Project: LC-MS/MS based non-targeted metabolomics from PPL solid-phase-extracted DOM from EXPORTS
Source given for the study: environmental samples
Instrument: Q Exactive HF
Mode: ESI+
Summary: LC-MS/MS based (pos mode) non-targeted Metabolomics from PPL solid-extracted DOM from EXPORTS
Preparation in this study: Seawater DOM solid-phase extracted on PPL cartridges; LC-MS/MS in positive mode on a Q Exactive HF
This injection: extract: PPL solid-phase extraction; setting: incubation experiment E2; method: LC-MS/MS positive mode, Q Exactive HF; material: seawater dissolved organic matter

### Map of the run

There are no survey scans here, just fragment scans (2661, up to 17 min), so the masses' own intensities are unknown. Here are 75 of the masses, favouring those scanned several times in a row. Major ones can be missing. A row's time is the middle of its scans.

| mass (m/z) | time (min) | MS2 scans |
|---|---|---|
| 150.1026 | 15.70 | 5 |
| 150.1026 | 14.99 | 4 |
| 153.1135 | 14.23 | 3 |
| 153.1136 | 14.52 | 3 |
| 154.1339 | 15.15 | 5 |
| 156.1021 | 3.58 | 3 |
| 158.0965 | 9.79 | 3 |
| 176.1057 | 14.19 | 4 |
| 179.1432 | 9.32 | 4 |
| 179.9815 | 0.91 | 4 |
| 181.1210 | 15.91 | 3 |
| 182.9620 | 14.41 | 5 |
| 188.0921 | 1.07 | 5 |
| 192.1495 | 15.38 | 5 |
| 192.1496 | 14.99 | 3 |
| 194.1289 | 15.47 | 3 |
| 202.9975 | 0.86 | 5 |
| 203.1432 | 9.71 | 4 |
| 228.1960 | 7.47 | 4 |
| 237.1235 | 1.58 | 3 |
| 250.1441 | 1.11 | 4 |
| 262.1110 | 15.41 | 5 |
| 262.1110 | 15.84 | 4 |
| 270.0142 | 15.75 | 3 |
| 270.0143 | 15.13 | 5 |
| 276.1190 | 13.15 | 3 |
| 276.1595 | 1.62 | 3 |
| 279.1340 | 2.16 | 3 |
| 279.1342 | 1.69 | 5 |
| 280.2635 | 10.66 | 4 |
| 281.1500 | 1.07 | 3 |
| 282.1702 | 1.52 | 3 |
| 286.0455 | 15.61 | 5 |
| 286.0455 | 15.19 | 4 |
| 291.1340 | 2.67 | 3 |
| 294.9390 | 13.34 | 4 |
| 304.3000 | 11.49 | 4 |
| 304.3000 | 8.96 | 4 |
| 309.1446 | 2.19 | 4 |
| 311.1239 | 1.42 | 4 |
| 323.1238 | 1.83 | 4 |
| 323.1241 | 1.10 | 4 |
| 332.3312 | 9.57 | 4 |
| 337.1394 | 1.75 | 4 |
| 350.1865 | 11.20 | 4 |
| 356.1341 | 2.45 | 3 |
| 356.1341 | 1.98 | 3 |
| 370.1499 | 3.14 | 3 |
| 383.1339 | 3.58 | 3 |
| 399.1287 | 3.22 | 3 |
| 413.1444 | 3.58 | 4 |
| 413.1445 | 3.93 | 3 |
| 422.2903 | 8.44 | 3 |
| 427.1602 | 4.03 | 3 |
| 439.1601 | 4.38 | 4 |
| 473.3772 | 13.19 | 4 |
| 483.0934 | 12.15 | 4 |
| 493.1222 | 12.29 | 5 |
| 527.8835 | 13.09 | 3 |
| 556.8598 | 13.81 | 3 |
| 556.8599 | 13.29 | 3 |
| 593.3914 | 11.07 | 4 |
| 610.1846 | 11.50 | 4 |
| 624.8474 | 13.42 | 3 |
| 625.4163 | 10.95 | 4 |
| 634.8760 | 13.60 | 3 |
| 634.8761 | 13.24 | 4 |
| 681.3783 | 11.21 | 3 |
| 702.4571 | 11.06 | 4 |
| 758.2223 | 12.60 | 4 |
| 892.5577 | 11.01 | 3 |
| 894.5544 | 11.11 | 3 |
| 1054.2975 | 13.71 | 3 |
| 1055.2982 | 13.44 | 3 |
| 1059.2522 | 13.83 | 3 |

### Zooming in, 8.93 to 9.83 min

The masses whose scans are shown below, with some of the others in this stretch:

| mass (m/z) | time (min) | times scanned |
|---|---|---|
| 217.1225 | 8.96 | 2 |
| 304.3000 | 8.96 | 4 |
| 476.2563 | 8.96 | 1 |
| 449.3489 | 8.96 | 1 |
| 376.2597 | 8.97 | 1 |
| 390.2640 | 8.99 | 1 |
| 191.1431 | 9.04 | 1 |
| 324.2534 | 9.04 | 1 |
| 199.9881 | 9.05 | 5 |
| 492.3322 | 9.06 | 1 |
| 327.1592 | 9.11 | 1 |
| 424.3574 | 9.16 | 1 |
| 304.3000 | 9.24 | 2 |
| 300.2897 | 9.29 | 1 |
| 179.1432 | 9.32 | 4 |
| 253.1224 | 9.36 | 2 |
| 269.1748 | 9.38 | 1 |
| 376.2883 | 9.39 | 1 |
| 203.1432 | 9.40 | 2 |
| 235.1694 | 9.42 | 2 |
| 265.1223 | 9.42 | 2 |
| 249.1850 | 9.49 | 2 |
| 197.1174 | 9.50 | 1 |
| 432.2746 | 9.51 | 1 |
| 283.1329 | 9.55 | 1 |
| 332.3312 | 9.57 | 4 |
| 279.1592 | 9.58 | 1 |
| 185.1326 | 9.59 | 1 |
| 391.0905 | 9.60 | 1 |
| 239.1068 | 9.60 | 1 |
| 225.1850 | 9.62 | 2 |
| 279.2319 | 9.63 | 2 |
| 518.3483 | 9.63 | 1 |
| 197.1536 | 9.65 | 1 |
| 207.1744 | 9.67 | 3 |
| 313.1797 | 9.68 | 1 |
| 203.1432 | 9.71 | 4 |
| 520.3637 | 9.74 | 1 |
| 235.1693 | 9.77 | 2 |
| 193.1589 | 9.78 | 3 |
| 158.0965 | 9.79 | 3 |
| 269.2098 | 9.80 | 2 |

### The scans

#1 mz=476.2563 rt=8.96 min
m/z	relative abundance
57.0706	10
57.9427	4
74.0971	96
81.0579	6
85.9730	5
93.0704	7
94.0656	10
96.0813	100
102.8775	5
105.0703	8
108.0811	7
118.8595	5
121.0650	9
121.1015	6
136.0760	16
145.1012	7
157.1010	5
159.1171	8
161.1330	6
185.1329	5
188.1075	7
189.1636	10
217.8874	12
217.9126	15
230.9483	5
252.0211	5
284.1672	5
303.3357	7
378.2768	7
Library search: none. Candidate ion formulas, none certain: C26H39NO5P+ 0.25. By mass alone: 161.1330 C12H17+, 159.1171 C12H15+, 145.1012 C11H13+, 136.0760 C8H10NO+, 121.1015 C9H13+, 121.0650 C8H9O+, 108.0811 C7H10N+, 105.0703 C8H9+, 96.0813 C6H10N+, 94.0656 C6H8N+, 93.0704 C7H9+, 74.0971 C4H12N+, 57.0706 C4H9+.

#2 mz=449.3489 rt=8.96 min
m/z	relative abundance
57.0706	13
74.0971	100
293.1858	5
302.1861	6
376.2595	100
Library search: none. No confident formula. By mass alone: 74.0971 C4H12N+, 57.0706 C4H9+.

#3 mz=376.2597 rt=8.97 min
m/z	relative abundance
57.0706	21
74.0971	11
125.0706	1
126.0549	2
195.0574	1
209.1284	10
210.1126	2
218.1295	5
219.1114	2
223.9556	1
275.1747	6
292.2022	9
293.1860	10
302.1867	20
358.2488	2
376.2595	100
[M+H]+ of C21H33N3O3, probably CC(C)(C)C(=O)Nc1cc(NC(=O)C(C)(C)C)cc(NC(=O)C(C)(C)C)c1. Likely class: Benzene and substituted derivatives.
Structure candidates for C21H33N3O3 [M+H]+, most likely first:
CC(C)(C)C(=O)Nc1cc(NC(=O)C(C)(C)C)cc(NC(=O)C(C)(C)C)c1: 0.74
none of these: 0.26
Annotated peaks:
57.0706: C4H9+
74.0971: C4H12N+
125.0706: C6H9N2O+
126.0549: C6H8NO2+
209.1284: C11H17N2O2+
210.1126: C11H16NO3+
218.1295: C12H16N3O+
292.2022: C16H26N3O2+ loss of C5H8O
293.1860: C16H25N2O3+ loss of C5H9N
302.1867: C17H24N3O2+ loss of C4H10O
376.2595: C21H34N3O3+ precursor

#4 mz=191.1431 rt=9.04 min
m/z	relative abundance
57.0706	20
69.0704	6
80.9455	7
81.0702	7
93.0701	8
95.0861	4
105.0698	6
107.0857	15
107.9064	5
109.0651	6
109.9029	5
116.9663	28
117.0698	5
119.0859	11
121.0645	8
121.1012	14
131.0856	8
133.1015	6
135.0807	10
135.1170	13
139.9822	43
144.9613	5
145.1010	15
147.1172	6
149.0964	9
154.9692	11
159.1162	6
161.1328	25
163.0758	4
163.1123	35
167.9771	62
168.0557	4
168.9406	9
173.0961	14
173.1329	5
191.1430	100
Ion formula probably C13H19O+.
Annotated peaks:
57.0706: C4H9+
69.0704: C5H9+
81.0702: C6H9+
93.0701: C7H9+ loss of C6H10O
95.0861: C7H11+ loss of C6H8O
105.0698: C8H9+ loss of C5H10O
107.0857: C8H11+ loss of C5H8O
109.0651: C7H9O+ loss of C6H10
117.0698: C9H9+ loss of C4H10O
119.0859: C9H11+ loss of C4H8O
121.0645: C8H9O+ loss of C5H10
121.1012: C9H13+ loss of C4H6O
131.0856: C10H11+ loss of C3H8O
133.1015: C10H13+ loss of C3H6O
135.0807: C9H11O+ loss of C4H8
135.1170: C10H15+ loss of C3H4O
145.1010: C11H13+ loss of C2H6O
147.1172: C11H15+ loss of C2H4O
149.0964: C10H13O+ loss of C3H6
161.1328: C12H17+ loss of CH2O
163.1123: C11H15O+ loss of C2H4
173.1329: C13H17+ loss of H2O
191.1430: C13H19O+ precursor

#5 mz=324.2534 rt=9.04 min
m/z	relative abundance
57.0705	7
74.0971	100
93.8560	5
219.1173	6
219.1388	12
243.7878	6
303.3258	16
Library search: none. Candidate ion formulas, none certain: C19H34NO3+ 0.64. If right, neutral C19H33NO3, [M+H]+. If C19H34NO3+: assigned ions: 74.0971 C4H12N+, 57.0705 C4H9+.

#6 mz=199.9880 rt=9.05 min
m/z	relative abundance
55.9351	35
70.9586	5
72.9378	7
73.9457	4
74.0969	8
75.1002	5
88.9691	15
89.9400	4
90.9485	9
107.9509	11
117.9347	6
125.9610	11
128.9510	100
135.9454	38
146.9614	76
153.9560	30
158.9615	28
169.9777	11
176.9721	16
Reads as inorganic or metal-containing ion.

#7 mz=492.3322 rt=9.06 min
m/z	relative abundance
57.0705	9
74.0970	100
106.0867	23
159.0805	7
Ion formula probably C28H46NO6+.
Annotated peaks:
57.0705: C4H9+
74.0970: C4H12N+
106.0867: C4H12NO2+
159.0805: C11H11O+

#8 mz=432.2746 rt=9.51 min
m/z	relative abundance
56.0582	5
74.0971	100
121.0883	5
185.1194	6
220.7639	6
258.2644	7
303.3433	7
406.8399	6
Ion formula probably C25H38NO5+.
Annotated peaks:
74.0971: C4H12N+

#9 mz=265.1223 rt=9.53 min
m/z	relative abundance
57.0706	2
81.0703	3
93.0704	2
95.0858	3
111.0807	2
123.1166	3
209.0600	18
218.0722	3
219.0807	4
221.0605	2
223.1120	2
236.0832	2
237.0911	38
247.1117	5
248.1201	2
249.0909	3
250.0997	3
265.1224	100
Likely formula C18H16O2 ([M+H]+, ion C18H17O2+).
Structure candidates for C18H16O2 [M+H]+, most likely first:
1,2-diethylanthracene-9,10-dione, CCc1ccc2c(c1CC)C(=O)c1ccccc1C2=O: 0.12
1,3-diethylanthracene-9,10-dione, CCc1cc(CC)c2c(c1)C(=O)c1ccccc1C2=O: 0.04
2,3-diethylanthracene-9,10-dione, CCc1cc2c(cc1CC)C(=O)c1ccccc1C2=O: 0.04
none of these: 0.80
Annotated peaks:
57.0706: C4H9+
81.0703: C6H9+
93.0704: C7H9+
95.0858: C7H11+
111.0807: C7H11O+
209.0600: C14H9O2+ loss of C4H8
219.0807: C16H11O+ loss of C2H6O
221.0605: C15H9O2+ loss of C3H8
223.1120: C16H15O+ loss of C2H2O
237.0911: C16H13O2+ loss of C2H4
247.1117: C18H15O+ loss of H2O
265.1224: C18H17O2+ precursor

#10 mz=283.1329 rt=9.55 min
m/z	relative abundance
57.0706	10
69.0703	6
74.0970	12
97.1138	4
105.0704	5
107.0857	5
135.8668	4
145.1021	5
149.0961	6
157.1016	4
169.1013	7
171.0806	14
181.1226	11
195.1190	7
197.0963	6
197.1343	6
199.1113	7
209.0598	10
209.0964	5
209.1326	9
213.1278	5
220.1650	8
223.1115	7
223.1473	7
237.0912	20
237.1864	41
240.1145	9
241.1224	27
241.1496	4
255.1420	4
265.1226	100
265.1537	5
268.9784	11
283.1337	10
Likely formula C18H18O3 ([M+H]+, ion C18H19O3+).
Annotated peaks:
57.0706: C4H9+
69.0703: C5H9+
105.0704: C8H9+
107.0857: C8H11+
145.1021: C11H13+
149.0961: C10H13O+
157.1016: C12H13+
169.1013: C13H13+
171.0806: C12H11O+
197.0963: C14H13O+ loss of C4H6O2
209.0598: C14H9O2+ loss of C4H10O
209.0964: C15H13O+ loss of C3H6O2
209.1326: C16H17+ loss of C2H2O3
213.1278: C15H17O+ loss of C3H2O2
237.0912: C16H13O2+ loss of C2H6O
241.1224: C16H17O2+ loss of C2H2O
265.1226: C18H17O2+ loss of H2O
283.1337: C18H19O3+ precursor

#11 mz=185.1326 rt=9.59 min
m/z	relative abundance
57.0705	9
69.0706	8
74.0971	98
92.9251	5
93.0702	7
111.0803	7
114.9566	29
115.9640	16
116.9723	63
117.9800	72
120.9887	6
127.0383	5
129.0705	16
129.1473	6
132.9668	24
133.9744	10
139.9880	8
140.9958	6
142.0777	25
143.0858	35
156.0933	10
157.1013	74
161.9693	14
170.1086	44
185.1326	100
Ion formula probably C14H17+.

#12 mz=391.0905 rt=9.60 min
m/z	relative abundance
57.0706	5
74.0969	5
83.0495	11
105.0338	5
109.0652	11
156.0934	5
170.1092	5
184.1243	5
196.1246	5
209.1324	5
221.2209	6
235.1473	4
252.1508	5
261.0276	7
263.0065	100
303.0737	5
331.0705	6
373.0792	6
Likely formula C20H23BrO3 ([M+H]+, ion C20H24BrO3+).

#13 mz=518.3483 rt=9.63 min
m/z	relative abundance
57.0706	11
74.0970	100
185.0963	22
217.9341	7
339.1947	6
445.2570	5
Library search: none. Candidate ion formulas, none certain: C30H48NO6+ 0.77. If C30H48NO6+: fragments: 185.0963 C13H13O+, 74.0970 C4H12N+, 57.0706 C4H9+.

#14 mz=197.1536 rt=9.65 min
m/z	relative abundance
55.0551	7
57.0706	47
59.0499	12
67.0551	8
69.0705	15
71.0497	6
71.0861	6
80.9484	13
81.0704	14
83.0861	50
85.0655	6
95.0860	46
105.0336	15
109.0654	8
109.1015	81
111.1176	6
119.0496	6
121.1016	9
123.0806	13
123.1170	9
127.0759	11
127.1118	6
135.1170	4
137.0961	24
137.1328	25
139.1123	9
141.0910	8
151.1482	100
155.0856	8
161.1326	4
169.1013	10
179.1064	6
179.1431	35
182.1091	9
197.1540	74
Likely formula C12H20O2 ([M+H]+, ion C12H21O2+).
Annotated peaks:
55.0551: C4H7+
57.0706: C4H9+
59.0499: C3H7O+
67.0551: C5H7+
69.0705: C5H9+
71.0497: C4H7O+
71.0861: C5H11+
81.0704: C6H9+
83.0861: C6H11+
85.0655: C5H9O+
95.0860: C7H11+
109.0654: C7H9O+ loss of C5H12O
109.1015: C8H13+ loss of C4H8O2
111.1176: C8H15+ loss of C4H6O2
121.1016: C9H13+ loss of C3H8O2
123.0806: C8H11O+ loss of C4H10O
123.1170: C9H15+ loss of C3H6O2
127.0759: C7H11O2+ loss of C5H10
127.1118: C8H15O+ loss of C4H6O
135.1170: C10H15+ loss of C2H6O2
137.0961: C9H13O+ loss of C3H8O
137.1328: C10H17+ loss of C2H4O2
139.1123: C9H15O+ loss of C3H6O
141.0910: C8H13O2+ loss of C4H8
151.1482: C11H19+ loss of CH2O2
161.1326: C12H17+ loss of 2 H2O
179.1431: C12H19O+ loss of H2O
197.1540: C12H21O2+ precursor

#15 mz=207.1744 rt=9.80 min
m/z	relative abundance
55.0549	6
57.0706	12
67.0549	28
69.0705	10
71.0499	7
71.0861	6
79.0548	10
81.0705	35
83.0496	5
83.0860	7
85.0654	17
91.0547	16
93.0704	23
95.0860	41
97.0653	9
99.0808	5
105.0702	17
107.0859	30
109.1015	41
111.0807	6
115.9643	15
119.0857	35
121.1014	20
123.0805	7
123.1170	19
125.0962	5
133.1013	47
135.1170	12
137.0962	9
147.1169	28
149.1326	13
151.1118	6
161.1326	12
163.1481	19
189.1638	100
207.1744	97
The ion is C14H23O+.
Annotated peaks:
55.0549: C4H7+
57.0706: C4H9+
67.0549: C5H7+
69.0705: C5H9+
71.0499: C4H7O+
71.0861: C5H11+
79.0548: C6H7+
81.0705: C6H9+
83.0496: C5H7O+
83.0860: C6H11+
85.0654: C5H9O+
91.0547: C7H7+
93.0704: C7H9+
95.0860: C7H11+
97.0653: C6H9O+
99.0808: C6H11O+
105.0702: C8H9+
107.0859: C8H11+
109.1015: C8H13+ loss of C6H10O
111.0807: C7H11O+ loss of C7H12
119.0857: C9H11+ loss of C5H12O
121.1014: C9H13+ loss of C5H10O
123.0805: C8H11O+ loss of C6H12
123.1170: C9H15+ loss of C5H8O
125.0962: C8H13O+ loss of C6H10
133.1013: C10H13+ loss of C4H10O
135.1170: C10H15+ loss of C4H8O
137.0962: C9H13O+ loss of C5H10
147.1169: C11H15+ loss of C3H8O
149.1326: C11H17+ loss of C3H6O
151.1118: C10H15O+ loss of C4H8
161.1326: C12H17+ loss of C2H6O
163.1481: C12H19+ loss of C2H4O
189.1638: C14H21+ loss of H2O
207.1744: C14H23O+ precursor

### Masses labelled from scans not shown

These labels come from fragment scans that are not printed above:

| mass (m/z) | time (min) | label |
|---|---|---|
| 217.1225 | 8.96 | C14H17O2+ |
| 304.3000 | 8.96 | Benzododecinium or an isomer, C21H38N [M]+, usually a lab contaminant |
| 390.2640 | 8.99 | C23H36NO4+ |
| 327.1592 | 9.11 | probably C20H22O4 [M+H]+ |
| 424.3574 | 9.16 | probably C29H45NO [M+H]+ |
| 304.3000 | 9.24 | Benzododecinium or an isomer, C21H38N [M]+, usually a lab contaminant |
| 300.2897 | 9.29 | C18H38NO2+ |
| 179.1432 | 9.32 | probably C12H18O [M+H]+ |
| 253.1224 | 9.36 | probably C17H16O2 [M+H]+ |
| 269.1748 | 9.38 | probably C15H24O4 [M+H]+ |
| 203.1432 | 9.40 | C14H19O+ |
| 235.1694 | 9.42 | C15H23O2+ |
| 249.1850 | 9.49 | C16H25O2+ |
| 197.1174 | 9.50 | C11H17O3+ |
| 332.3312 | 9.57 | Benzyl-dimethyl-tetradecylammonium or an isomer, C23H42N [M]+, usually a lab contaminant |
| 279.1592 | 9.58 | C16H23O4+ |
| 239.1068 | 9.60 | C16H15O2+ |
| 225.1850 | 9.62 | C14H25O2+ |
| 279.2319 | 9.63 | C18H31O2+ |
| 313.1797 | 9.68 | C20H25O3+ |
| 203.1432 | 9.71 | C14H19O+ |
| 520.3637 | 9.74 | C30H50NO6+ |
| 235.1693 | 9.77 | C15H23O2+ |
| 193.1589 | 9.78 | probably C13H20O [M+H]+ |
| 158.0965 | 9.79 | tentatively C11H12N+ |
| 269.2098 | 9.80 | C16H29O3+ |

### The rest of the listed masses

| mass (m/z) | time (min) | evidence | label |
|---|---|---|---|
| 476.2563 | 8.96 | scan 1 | unlabelled |
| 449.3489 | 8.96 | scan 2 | unlabelled |
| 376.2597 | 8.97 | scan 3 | likely CC(C)(C)C(=O)Nc1cc(NC(=O)C(C)(C)C)cc(NC(=O)C(C)(C)C)c1, C21H33N3O3 [M+H]+, usually a lab contaminant |
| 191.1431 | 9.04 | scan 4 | tentatively C13H19O+ |
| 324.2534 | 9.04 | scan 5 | unlabelled |
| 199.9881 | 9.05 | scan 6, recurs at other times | probably an inorganic or metal-containing ion (perhaps background, or a peak's tail) |
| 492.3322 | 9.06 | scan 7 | tentatively C28H46NO6+ |
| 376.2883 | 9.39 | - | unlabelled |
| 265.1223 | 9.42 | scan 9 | probably C18H16O2 [M+H]+ |
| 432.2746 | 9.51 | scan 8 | tentatively C25H38NO5+ |
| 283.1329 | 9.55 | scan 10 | probably C18H18O3 [M+H]+ |
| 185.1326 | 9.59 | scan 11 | tentatively C14H17+ |
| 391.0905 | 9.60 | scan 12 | probably C20H23BrO3 [M+H]+ |
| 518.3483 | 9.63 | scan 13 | unlabelled |
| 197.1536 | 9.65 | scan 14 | probably C12H20O2 [M+H]+ |
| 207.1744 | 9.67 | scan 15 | C14H23O+ |